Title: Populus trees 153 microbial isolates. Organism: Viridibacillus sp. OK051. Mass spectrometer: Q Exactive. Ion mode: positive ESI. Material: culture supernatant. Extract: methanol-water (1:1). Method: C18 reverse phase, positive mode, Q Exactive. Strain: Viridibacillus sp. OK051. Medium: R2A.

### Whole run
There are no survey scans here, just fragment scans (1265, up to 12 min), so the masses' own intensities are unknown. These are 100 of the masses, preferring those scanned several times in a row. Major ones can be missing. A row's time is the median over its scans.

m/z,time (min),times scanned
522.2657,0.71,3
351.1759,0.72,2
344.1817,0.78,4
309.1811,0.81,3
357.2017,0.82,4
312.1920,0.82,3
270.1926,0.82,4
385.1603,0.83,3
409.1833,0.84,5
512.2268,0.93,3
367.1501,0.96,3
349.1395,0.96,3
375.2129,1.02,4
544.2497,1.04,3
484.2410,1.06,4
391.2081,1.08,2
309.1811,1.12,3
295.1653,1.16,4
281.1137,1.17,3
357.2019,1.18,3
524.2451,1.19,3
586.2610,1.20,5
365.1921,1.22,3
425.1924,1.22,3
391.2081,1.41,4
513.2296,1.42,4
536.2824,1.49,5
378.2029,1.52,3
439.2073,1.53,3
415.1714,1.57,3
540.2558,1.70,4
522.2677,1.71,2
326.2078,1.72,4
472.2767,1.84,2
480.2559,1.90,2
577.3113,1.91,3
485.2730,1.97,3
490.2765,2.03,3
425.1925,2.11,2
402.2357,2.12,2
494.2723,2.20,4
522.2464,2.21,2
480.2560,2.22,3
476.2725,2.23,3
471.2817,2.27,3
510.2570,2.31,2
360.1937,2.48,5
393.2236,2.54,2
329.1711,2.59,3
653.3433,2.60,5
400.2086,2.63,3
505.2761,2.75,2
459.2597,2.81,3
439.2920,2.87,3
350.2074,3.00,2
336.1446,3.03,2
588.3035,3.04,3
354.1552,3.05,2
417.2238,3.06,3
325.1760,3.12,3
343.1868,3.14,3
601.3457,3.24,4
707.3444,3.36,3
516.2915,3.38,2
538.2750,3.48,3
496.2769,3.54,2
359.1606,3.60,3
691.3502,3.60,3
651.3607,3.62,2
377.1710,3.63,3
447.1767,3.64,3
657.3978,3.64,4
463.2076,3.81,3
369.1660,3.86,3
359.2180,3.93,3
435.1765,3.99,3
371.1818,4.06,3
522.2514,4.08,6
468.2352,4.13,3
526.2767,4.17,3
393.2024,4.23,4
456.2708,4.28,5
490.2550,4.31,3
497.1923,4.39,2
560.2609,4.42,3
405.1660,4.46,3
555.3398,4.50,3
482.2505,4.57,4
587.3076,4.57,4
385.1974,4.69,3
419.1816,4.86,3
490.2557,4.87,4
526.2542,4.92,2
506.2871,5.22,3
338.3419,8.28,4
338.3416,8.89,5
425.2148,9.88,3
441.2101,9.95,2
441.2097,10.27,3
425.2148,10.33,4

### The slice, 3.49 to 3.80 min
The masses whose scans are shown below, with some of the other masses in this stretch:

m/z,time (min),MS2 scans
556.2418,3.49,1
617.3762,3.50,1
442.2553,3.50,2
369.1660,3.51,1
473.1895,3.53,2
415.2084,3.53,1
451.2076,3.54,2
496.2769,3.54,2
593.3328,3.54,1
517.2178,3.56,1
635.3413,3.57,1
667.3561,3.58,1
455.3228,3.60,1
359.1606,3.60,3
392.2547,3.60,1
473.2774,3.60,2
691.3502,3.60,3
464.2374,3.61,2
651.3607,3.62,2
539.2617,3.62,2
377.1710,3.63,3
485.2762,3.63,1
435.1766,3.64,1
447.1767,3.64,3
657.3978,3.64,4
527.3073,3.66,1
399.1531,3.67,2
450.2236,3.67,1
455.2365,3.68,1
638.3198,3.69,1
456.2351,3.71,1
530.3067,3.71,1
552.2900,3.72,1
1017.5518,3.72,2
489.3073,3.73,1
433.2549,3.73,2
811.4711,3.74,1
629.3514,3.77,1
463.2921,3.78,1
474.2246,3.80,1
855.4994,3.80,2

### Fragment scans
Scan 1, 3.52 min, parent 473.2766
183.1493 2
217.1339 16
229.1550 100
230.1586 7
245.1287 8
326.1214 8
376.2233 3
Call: C25H37N4O5+; most likely C25H36N4O5 as [M+H]+. No structure assigned. Confidence 0.99. Likely class: Polypeptides.
Peak formulas, by exact mass: 245.1287 = C14H17N2O2+ | 229.1550 = C11H21N2O3+ | 217.1339 = C13H17N2O+
Chance of each structure for C25H36N4O5 [M+H]+: CCC(C)C(NC(=O)C1CCCN1C(=O)C(Cc1ccccc1)NC(=O)C1CCCN1)C(=O)O (in silico), p=0.19 | CC(C)CC(NC(=O)C1CCCN1C(=O)C(Cc1ccccc1)NC(=O)C1CCCN1)C(=O)O (in silico), p=0.03 | none of these, p=0.78

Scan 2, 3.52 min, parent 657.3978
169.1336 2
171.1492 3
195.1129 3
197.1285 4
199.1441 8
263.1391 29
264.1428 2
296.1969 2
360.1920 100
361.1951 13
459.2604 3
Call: [M+H]+ of C34H52N6O7; probably CC(C)C(N)C(=O)NC(C(=O)NC(C(=O)N1CCCC1C(=O)N1CCCC1C(=O)NC(Cc1ccccc1)C(=O)O)C(C)C)C(C)C or a near isomer. Confidence 0.72.
Peak formulas, by exact mass: 360.1920 = C19H26N3O4+ | 263.1391 = C14H19N2O3+ | 199.1441 = C10H19N2O2+ | 197.1285 = C10H17N2O2+

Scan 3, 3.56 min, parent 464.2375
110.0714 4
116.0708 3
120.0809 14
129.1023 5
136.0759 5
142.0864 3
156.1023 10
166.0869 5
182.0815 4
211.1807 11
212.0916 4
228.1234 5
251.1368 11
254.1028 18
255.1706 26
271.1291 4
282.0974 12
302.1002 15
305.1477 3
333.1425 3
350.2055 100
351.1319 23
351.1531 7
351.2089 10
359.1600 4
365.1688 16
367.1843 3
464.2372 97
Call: C21H35N3NaO7+; most likely C21H35N3O7 as [M+Na]+. No structure assigned. This scan alone may not settle the call. Confidence 0.89.
Peak formulas, by exact mass: 464.2372 = C21H35N3NaO7+ (precursor) | 365.1688 = C16H26N2NaO6+ | 351.1531 = C15H24N2NaO6+ | 350.2055 = C16H29N3NaO4+ | 302.1002 = C14H17NNaO5+ | 282.0974 = C13H16NO6+ | 255.1706 = C13H23N2O3+ | 254.1028 = C12H16NO5+ | 251.1368 = C11H20N2NaO3+ | 228.1234 = C11H18NO4+ | 211.1807 = C12H23N2O+ | 166.0869 = C9H12NO2+ | 156.1023 = C8H14NO2+

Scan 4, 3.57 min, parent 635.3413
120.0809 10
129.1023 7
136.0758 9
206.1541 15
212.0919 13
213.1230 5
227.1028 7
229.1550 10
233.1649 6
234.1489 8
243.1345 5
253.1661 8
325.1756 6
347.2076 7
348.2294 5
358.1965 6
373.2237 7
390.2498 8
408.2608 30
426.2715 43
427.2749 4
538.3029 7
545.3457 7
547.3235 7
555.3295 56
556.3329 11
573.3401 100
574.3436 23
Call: C30H47N6O9+; most likely C30H46N6O9 as [M+H]+. No structure assigned. Confidence 0.88. Likely class: Carboxylic acids and derivatives. This scan alone may not settle the call.
Peak formulas, by exact mass: 573.3401 = C29H45N6O6+ | 547.3235 = C27H43N6O6+ | 545.3457 = C28H45N6O5+ | 348.2294 = C19H30N3O3+ | 325.1756 = C16H25N2O5+ | 253.1661 = C12H21N4O2+ | 243.1345 = C11H19N2O4+ | 234.1489 = C14H20NO2+ | 233.1649 = C14H21N2O+ | 229.1550 = C11H21N2O3+ | 227.1028 = C10H15N2O4+ | 213.1230 = C10H17N2O3+ | 212.0919 = C10H14NO4+ | 206.1541 = C13H20NO+

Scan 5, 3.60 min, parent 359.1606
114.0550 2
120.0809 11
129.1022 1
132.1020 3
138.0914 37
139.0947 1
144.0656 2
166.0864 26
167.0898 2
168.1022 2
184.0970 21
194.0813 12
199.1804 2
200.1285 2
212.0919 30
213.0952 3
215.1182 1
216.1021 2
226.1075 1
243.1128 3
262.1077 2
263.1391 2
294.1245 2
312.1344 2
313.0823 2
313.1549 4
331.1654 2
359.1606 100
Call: Composition C19H23N2O5+; not identified further. Confidence 0.91.
Peak formulas, by exact mass: 359.1606 = C19H23N2O5+ (precursor) | 331.1654 = C18H23N2O4+ | 313.1549 = C18H21N2O3+ | 263.1391 = C14H19N2O3+ | 262.1077 = C14H16NO4+ | 243.1128 = C14H15N2O2+ | 216.1021 = C13H14NO2+ | 212.0919 = C10H14NO4+ | 200.1285 = C10H18NO3+ | 194.0813 = C10H12NO3+ | 184.0970 = C9H14NO3+ | 168.1022 = C9H14NO2+ | 166.0864 = C9H12NO2+ | 144.0656 = C6H10NO3+ | 138.0914 = C8H12NO+ | 132.1020 = C6H14NO2+ | 114.0550 = C5H8NO2+

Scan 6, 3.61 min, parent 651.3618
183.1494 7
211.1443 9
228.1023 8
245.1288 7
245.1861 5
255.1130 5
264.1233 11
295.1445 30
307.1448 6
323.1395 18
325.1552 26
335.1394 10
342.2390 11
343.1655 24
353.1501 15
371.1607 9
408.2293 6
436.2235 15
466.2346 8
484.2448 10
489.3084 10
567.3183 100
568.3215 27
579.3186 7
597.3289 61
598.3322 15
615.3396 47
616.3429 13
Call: Mass differences fit 2 H2O to 615.3396, 3 H2O to 597.3289.

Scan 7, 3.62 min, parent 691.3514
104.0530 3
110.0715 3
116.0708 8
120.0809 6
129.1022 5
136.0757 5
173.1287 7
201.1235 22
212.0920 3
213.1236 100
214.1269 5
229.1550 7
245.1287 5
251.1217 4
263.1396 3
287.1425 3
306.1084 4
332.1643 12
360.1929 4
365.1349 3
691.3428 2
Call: Best ion formula, uncertain: C33H51N6O8S+. Confidence 0.89. Likely class: Polypeptides.
Peak formulas, by exact mass: 691.3428 = C33H51N6O8S+ (precursor) | 245.1287 = C14H17N2O2+ | 229.1550 = C11H21N2O3+ | 213.1236 = C10H17N2O3+ | 201.1235 = C9H17N2O3+ | 173.1287 = C8H17N2O2+ | 116.0708 = C5H10NO2+

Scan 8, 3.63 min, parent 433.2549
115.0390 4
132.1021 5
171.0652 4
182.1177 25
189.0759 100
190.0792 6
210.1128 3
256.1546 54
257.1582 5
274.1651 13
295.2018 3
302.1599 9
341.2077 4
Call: C20H37N2O8+; most likely C20H36N2O8 as [M+H]+. No structure assigned. Confidence 0.92. Likely class: Carboxylic acids and derivatives.
Peak formulas, by exact mass: 341.2077 = C17H29N2O5+ | 302.1599 = C14H24NO6+ | 274.1651 = C13H24NO5+ | 256.1546 = C13H22NO4+ | 189.0759 = C8H13O5+ | 182.1177 = C10H16NO2+ | 132.1021 = C6H14NO2+ | 115.0390 = C5H7O3+

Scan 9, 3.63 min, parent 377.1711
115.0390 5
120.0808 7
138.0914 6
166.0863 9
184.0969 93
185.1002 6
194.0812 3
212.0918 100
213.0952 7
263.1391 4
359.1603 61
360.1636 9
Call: C19H25N2O6+; most likely C19H24N2O6 as [M+H]+. No structure assigned. Confidence 1.00. Likely class: Carboxylic acids and derivatives.
Peak formulas, by exact mass: 359.1603 = C19H23N2O5+ | 212.0918 = C10H14NO4+ | 184.0969 = C9H14NO3+ | 166.0863 = C9H12NO2+ | 138.0914 = C8H12NO+ | 115.0390 = C5H7O3+
Chance of each structure for C19H24N2O6 [M+H]+: O=C(O)CCCC(=O)N1CCCC1C(=O)NC(Cc1ccccc1)C(=O)O (in silico), p=0.16 | none of these, p=0.84

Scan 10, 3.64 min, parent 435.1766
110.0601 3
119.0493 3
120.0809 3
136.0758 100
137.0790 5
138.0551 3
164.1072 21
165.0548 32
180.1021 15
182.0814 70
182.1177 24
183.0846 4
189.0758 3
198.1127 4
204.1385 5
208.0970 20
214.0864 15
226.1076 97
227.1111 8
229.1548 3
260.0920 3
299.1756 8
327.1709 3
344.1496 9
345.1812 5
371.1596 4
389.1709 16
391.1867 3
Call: C21H27N2O8+; most likely C21H26N2O8 as [M+H]+. No structure assigned. Confidence 0.91. Likely class: Carboxylic acids and derivatives.
Peak formulas, by exact mass: 389.1709 = C20H25N2O6+ | 345.1812 = C19H25N2O4+ | 344.1496 = C19H22NO5+ | 299.1756 = C18H23N2O2+ | 226.1076 = C11H16NO4+ | 214.0864 = C13H12NO2+ | 208.0970 = C11H14NO3+ | 204.1385 = C13H18NO+ | 198.1127 = C10H16NO3+ | 182.1177 = C10H16NO2+ | 182.0814 = C9H12NO3+ | 180.1021 = C10H14NO2+ | 165.0548 = C9H9O3+ | 164.1072 = C10H14NO+

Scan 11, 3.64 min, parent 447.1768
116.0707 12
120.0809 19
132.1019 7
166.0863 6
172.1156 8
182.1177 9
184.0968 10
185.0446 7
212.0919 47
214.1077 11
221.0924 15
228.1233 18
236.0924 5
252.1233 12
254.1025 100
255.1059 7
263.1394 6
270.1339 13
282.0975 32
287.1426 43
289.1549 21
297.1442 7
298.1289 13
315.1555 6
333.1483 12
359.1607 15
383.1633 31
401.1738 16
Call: Reads as calcium adduct ion (CaC15H36N2O8Cl+). Confidence 0.52.

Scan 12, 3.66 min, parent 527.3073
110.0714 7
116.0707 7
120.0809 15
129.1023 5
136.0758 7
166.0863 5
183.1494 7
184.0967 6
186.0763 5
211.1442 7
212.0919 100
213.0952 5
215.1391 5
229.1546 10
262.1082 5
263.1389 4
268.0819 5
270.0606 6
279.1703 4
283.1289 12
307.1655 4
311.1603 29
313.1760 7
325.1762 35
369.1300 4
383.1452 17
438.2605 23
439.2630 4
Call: Best ion formula, uncertain: C25H43N4O8+. Confidence 0.65.
Peak formulas, by exact mass: 438.2605 = C22H36N3O6+ | 383.1452 = C17H23N2O8+ | 325.1762 = C16H25N2O5+ | 313.1760 = C15H25N2O5+ | 311.1603 = C15H23N2O5+ | 283.1289 = C13H19N2O5+ | 279.1703 = C15H23N2O3+ | 270.0606 = C11H12NO7+ | 268.0819 = C12H14NO6+ | 263.1389 = C14H19N2O3+ | 262.1082 = C14H16NO4+ | 229.1546 = C11H21N2O3+ | 215.1391 = C10H19N2O3+ | 212.0919 = C10H14NO4+ | 211.1442 = C11H19N2O2+ | 186.0763 = C8H12NO4+ | 184.0967 = C9H14NO3+ | 183.1494 = C10H19N2O+ | 166.0863 = C9H12NO2+ | 116.0707 = C5H10NO2+ | 110.0714 = C5H8N3+

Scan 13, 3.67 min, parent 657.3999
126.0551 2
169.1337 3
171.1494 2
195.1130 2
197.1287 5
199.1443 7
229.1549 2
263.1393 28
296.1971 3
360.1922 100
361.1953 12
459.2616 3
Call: [M+H]+ of C34H52N6O7; probably CC(C)C(N)C(=O)NC(C(=O)NC(C(=O)N1CCCC1C(=O)N1CCCC1C(=O)NC(Cc1ccccc1)C(=O)O)C(C)C)C(C)C or a near isomer. Confidence 0.72.
Peak formulas, by exact mass: 360.1922 = C19H26N3O4+ | 263.1393 = C14H19N2O3+ | 199.1443 = C10H19N2O2+ | 197.1287 = C10H17N2O2+

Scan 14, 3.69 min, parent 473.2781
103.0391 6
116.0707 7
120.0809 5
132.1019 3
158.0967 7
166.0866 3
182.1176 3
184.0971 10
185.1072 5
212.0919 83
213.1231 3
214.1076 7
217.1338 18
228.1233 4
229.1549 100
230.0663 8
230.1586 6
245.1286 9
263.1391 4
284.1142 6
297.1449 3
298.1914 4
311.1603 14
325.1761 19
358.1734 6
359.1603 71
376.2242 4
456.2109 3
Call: Best ion formula, uncertain: C25H37N4O5+. This scan alone may not settle the call. Confidence 0.71.
Peak formulas, by exact mass: 359.1603 = C19H23N2O5+ | 325.1761 = C16H25N2O5+ | 311.1603 = C15H23N2O5+ | 298.1914 = C18H24N3O+ | 263.1391 = C14H19N2O3+ | 245.1286 = C14H17N2O2+ | 229.1549 = C11H21N2O3+ | 228.1233 = C11H18NO4+ | 217.1338 = C13H17N2O+ | 214.1076 = C10H16NO4+ | 212.0919 = C10H14NO4+ | 185.1072 = C12H13N2+ | 184.0971 = C9H14NO3+ | 158.0967 = C11H12N+ | 116.0707 = C5H10NO2+ | 103.0391 = C4H7O3+

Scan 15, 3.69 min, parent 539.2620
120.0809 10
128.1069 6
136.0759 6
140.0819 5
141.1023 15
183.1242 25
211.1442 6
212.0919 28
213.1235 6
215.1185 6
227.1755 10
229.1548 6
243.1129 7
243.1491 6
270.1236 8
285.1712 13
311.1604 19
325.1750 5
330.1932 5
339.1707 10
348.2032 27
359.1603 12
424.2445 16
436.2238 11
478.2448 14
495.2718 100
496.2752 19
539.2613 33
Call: C27H35N6O6+; most likely C27H34N6O6 as [M+H]+. No structure assigned. Confidence 0.74.
Peak formulas, by exact mass: 539.2613 = C27H35N6O6+ (precursor) | 495.2718 = C26H35N6O4+ | 478.2448 = C26H32N5O4+ | 436.2238 = C25H30N3O4+ | 359.1603 = C19H23N2O5+ | 348.2032 = C17H26N5O3+ | 339.1707 = C20H23N2O3+ | 330.1932 = C17H24N5O2+ | 311.1604 = C15H23N2O5+ | 285.1712 = C16H21N4O+ | 270.1236 = C15H16N3O2+ | 243.1491 = C15H19N2O+ | 243.1129 = C14H15N2O2+ | 229.1548 = C11H21N2O3+ | 227.1755 = C12H23N2O2+ | 215.1185 = C13H15N2O+ | 213.1235 = C10H17N2O3+ | 212.0919 = C10H14NO4+ | 211.1442 = C11H19N2O2+ | 183.1242 = C8H15N4O+ | 141.1023 = C7H13N2O+ | 140.0819 = C6H10N3O+ | 128.1069 = C7H14NO+

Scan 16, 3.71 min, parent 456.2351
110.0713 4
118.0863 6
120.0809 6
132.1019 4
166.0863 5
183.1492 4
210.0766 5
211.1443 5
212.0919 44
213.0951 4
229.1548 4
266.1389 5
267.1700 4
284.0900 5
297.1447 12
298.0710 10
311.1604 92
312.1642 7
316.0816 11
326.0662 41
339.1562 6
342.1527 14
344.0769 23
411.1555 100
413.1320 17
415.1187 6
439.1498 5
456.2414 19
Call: Fragments with one fitting formula: 118.0863 C5H12NO2+.

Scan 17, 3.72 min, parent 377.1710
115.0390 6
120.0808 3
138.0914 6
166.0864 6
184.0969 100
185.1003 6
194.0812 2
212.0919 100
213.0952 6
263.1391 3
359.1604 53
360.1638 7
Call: C19H25N2O6+; most likely C19H24N2O6 as [M+H]+. No structure assigned. Confidence 1.00. Likely class: Carboxylic acids and derivatives.
Peak formulas, by exact mass: 359.1604 = C19H23N2O5+ | 212.0919 = C10H14NO4+ | 184.0969 = C9H14NO3+ | 166.0864 = C9H12NO2+ | 138.0914 = C8H12NO+ | 115.0390 = C5H7O3+
Chance of each structure for C19H24N2O6 [M+H]+: O=C(O)CCCC(=O)N1CCCC1C(=O)NC(Cc1ccccc1)C(=O)O (in silico), p=0.16 | none of these, p=0.84

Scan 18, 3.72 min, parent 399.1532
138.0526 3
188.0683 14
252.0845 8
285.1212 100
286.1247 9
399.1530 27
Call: Appears at about the same time as scan 9, and together they fit one molecule, C19H24N2O6, as [M+H]+ there and [M+Na]+ here. That would make the ion C19H24N2NaO6+.
Peak formulas, by exact mass: 399.1530 = C19H24N2NaO6+ (precursor) | 285.1212 = C14H18N2NaO3+ | 252.0845 = C10H15NNaO5+ | 188.0683 = C9H11NNaO2+

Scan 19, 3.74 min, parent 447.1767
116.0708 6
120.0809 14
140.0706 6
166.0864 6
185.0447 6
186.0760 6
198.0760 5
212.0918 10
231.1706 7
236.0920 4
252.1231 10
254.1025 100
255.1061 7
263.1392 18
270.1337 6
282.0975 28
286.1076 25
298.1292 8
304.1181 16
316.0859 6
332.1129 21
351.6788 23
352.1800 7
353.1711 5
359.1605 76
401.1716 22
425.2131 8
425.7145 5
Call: Best ion formula, uncertain: C22H27N2O8+. This scan alone may not settle the call. Confidence 0.60.
Peak formulas, by exact mass: 401.1716 = C21H25N2O6+ | 359.1605 = C19H23N2O5+ | 332.1129 = C17H18NO6+ | 304.1181 = C16H18NO5+ | 298.1292 = C14H20NO6+ | 286.1076 = C16H16NO4+ | 282.0975 = C13H16NO6+ | 270.1337 = C13H20NO5+ | 263.1392 = C14H19N2O3+ | 254.1025 = C12H16NO5+ | 252.1231 = C13H18NO4+ | 236.0920 = C12H14NO4+ | 212.0918 = C10H14NO4+ | 198.0760 = C9H12NO4+ | 186.0760 = C8H12NO4+ | 185.0447 = C8H9O5+ | 166.0864 = C9H12NO2+ | 140.0706 = C7H10NO2+ | 116.0708 = C5H10NO2+

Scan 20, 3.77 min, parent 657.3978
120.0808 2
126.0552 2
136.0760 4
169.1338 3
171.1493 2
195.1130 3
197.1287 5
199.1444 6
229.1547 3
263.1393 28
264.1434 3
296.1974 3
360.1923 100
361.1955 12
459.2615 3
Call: [M+H]+ of C34H52N6O7; probably CC(C)C(N)C(=O)NC(C(=O)NC(C(=O)N1CCCC1C(=O)N1CCCC1C(=O)NC(Cc1ccccc1)C(=O)O)C(C)C)C(C)C or a near isomer. Confidence 0.72.
Peak formulas, by exact mass: 360.1923 = C19H26N3O4+ | 263.1393 = C14H19N2O3+ | 199.1444 = C10H19N2O2+ | 197.1287 = C10H17N2O2+

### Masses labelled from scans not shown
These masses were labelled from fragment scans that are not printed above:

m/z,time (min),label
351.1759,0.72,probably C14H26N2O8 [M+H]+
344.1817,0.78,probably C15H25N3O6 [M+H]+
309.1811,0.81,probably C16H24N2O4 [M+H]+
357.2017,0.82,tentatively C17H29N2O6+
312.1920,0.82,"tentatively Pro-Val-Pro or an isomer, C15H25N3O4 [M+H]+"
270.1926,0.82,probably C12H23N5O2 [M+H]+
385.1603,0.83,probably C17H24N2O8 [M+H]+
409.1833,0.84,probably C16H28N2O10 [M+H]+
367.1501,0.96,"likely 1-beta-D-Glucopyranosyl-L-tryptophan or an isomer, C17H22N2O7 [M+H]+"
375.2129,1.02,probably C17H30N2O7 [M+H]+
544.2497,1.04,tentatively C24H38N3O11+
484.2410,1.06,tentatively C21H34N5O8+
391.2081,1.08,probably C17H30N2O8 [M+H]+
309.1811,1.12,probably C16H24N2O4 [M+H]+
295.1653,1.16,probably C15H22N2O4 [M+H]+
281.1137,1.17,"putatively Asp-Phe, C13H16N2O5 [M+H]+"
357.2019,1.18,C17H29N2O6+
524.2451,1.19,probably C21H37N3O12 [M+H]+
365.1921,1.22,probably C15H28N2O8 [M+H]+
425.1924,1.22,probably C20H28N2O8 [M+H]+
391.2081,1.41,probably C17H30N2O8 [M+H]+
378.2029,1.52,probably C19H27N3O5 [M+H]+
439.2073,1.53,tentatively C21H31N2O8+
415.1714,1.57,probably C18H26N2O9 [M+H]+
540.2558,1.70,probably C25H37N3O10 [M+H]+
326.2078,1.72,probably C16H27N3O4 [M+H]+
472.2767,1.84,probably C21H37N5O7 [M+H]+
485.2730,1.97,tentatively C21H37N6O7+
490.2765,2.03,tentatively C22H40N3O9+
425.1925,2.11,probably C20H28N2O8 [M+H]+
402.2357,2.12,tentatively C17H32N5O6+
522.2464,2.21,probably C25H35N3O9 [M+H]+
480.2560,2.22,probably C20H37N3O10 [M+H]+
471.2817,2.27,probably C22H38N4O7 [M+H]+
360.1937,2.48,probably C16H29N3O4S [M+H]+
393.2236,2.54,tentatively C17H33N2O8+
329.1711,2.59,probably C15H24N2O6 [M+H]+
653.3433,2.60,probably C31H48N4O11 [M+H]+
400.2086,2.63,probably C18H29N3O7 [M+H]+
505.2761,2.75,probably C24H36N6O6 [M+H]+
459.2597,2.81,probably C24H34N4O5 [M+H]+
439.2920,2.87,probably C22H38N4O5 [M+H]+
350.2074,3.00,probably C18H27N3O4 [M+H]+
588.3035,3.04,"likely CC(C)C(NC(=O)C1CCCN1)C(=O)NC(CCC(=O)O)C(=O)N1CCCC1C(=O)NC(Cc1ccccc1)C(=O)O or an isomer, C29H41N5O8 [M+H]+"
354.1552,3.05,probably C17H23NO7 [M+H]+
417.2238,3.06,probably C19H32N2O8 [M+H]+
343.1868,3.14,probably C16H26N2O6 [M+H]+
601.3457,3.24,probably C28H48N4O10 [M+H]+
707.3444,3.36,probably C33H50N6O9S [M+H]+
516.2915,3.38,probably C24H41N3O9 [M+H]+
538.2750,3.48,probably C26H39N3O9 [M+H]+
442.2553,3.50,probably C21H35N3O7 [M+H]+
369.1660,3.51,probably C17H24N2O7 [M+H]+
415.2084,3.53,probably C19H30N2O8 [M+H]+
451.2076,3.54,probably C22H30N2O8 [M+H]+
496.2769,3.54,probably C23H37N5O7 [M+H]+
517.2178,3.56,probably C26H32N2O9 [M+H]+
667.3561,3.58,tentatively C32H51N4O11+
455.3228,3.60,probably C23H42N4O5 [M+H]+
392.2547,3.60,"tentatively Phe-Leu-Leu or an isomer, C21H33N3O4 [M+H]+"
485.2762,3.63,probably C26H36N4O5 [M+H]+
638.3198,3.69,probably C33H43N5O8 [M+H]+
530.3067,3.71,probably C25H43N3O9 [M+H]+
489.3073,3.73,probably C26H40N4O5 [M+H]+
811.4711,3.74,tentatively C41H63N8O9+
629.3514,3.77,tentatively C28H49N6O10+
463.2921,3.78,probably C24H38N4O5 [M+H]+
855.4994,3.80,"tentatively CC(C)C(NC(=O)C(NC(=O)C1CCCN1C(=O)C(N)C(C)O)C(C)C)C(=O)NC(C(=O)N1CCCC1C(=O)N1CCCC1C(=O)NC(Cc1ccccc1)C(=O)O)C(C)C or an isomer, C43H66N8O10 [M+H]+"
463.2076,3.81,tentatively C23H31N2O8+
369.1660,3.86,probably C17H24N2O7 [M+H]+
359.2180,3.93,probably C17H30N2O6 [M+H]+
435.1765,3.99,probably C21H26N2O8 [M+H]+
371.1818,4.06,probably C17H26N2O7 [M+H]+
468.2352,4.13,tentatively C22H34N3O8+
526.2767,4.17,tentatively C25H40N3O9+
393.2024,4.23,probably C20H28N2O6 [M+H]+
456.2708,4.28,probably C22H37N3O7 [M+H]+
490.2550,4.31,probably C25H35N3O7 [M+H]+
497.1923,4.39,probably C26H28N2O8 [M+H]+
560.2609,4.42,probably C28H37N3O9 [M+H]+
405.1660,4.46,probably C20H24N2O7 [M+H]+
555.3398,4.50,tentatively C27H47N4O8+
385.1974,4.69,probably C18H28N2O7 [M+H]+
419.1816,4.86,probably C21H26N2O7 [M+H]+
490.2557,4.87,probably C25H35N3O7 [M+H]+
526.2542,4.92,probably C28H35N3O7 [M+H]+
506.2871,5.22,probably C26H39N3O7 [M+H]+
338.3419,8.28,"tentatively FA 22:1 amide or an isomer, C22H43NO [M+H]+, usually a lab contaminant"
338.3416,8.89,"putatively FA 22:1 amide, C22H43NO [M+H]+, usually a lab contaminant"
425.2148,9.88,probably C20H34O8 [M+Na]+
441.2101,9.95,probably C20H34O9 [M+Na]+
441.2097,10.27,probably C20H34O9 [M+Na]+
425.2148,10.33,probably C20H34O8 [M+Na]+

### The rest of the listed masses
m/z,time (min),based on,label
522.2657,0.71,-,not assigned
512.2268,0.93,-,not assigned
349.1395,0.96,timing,probably [M+H-H2O]+ of the molecule that gives 367.1501 (likely 1-beta-D-Glucopyranosyl-L-tryptophan or an isomer)
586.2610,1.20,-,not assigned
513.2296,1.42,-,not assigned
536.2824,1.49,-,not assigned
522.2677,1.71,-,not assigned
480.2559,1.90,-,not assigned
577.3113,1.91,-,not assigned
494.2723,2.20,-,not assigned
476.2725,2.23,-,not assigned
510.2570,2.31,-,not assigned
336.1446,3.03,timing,probably [M+H-H2O]+ of the molecule that gives 354.1552 (C17H23NO7)
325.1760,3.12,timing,probably [M+H-H2O]+ of the molecule that gives 343.1868 (C16H26N2O6)
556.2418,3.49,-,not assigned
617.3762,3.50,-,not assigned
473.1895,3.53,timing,probably [M+Na]+ of the molecule that gives 451.2076 (C22H30N2O8)
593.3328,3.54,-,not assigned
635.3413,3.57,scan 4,probably C30H46N6O9 [M+H]+
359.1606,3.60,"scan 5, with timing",probably [M+H-H2O]+ of the molecule that gives 377.1710 (C19H24N2O6)
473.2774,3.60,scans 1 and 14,probably C25H36N4O5 [M+H]+
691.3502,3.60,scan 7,tentatively C33H51N6O8S+
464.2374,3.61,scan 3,probably C21H35N3O7 [M+Na]+
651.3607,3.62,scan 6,not assigned
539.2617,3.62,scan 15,probably C27H34N6O6 [M+H]+
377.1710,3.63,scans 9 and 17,probably C19H24N2O6 [M+H]+
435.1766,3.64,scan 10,probably C21H26N2O8 [M+H]+
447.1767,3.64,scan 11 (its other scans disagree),probably a calcium adduct ion
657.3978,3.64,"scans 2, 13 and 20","likely CC(C)C(N)C(=O)NC(C(=O)NC(C(=O)N1CCCC1C(=O)N1CCCC1C(=O)NC(Cc1ccccc1)C(=O)O)C(C)C)C(C)C or an isomer, C34H52N6O7 [M+H]+"
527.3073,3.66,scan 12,tentatively C25H43N4O8+
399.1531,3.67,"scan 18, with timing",probably [M+Na]+ of the molecule that gives 377.1710 (C19H24N2O6)
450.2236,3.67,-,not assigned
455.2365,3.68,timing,probably [M+Na]+ of the molecule that gives 433.2549 (C20H36N2O8)
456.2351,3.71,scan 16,not assigned
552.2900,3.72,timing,probably [M+Na]+ of the molecule that gives 530.3067 (C25H43N3O9)
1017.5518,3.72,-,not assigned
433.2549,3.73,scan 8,probably C20H36N2O8 [M+H]+
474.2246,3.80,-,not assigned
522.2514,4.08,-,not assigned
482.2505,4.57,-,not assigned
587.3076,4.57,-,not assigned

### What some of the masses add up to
- At 0.96 min, 2 masses probably come from one molecule, likely 1-beta-D-Glucopyranosyl-L-tryptophan or an isomer (C17H22N2O7): 367.1501 [M+H]+ and 349.1395 [M+H-H2O]+.
- At 3.05 min, 2 masses probably come from one molecule, C17H23NO7: 354.1552 [M+H]+ and 336.1446 [M+H-H2O]+.
- At 3.14 min, 2 masses probably come from one molecule, C16H26N2O6: 343.1868 [M+H]+ and 325.1760 [M+H-H2O]+.
- At 3.54 min, 2 masses probably come from one molecule, C22H30N2O8: 451.2076 [M+H]+ and 473.1895 [M+Na]+.
- At 3.63 min, 3 masses probably come from one molecule, C19H24N2O6: 377.1710 [M+H]+, 399.1531 [M+Na]+ and 359.1606 [M+H-H2O]+.
- At 3.71 min, 2 masses probably come from one molecule, C25H43N3O9: 530.3067 [M+H]+ and 552.2900 [M+Na]+.
- At 3.73 min, 2 masses probably come from one molecule, C20H36N2O8: 433.2549 [M+H]+ and 455.2365 [M+Na]+.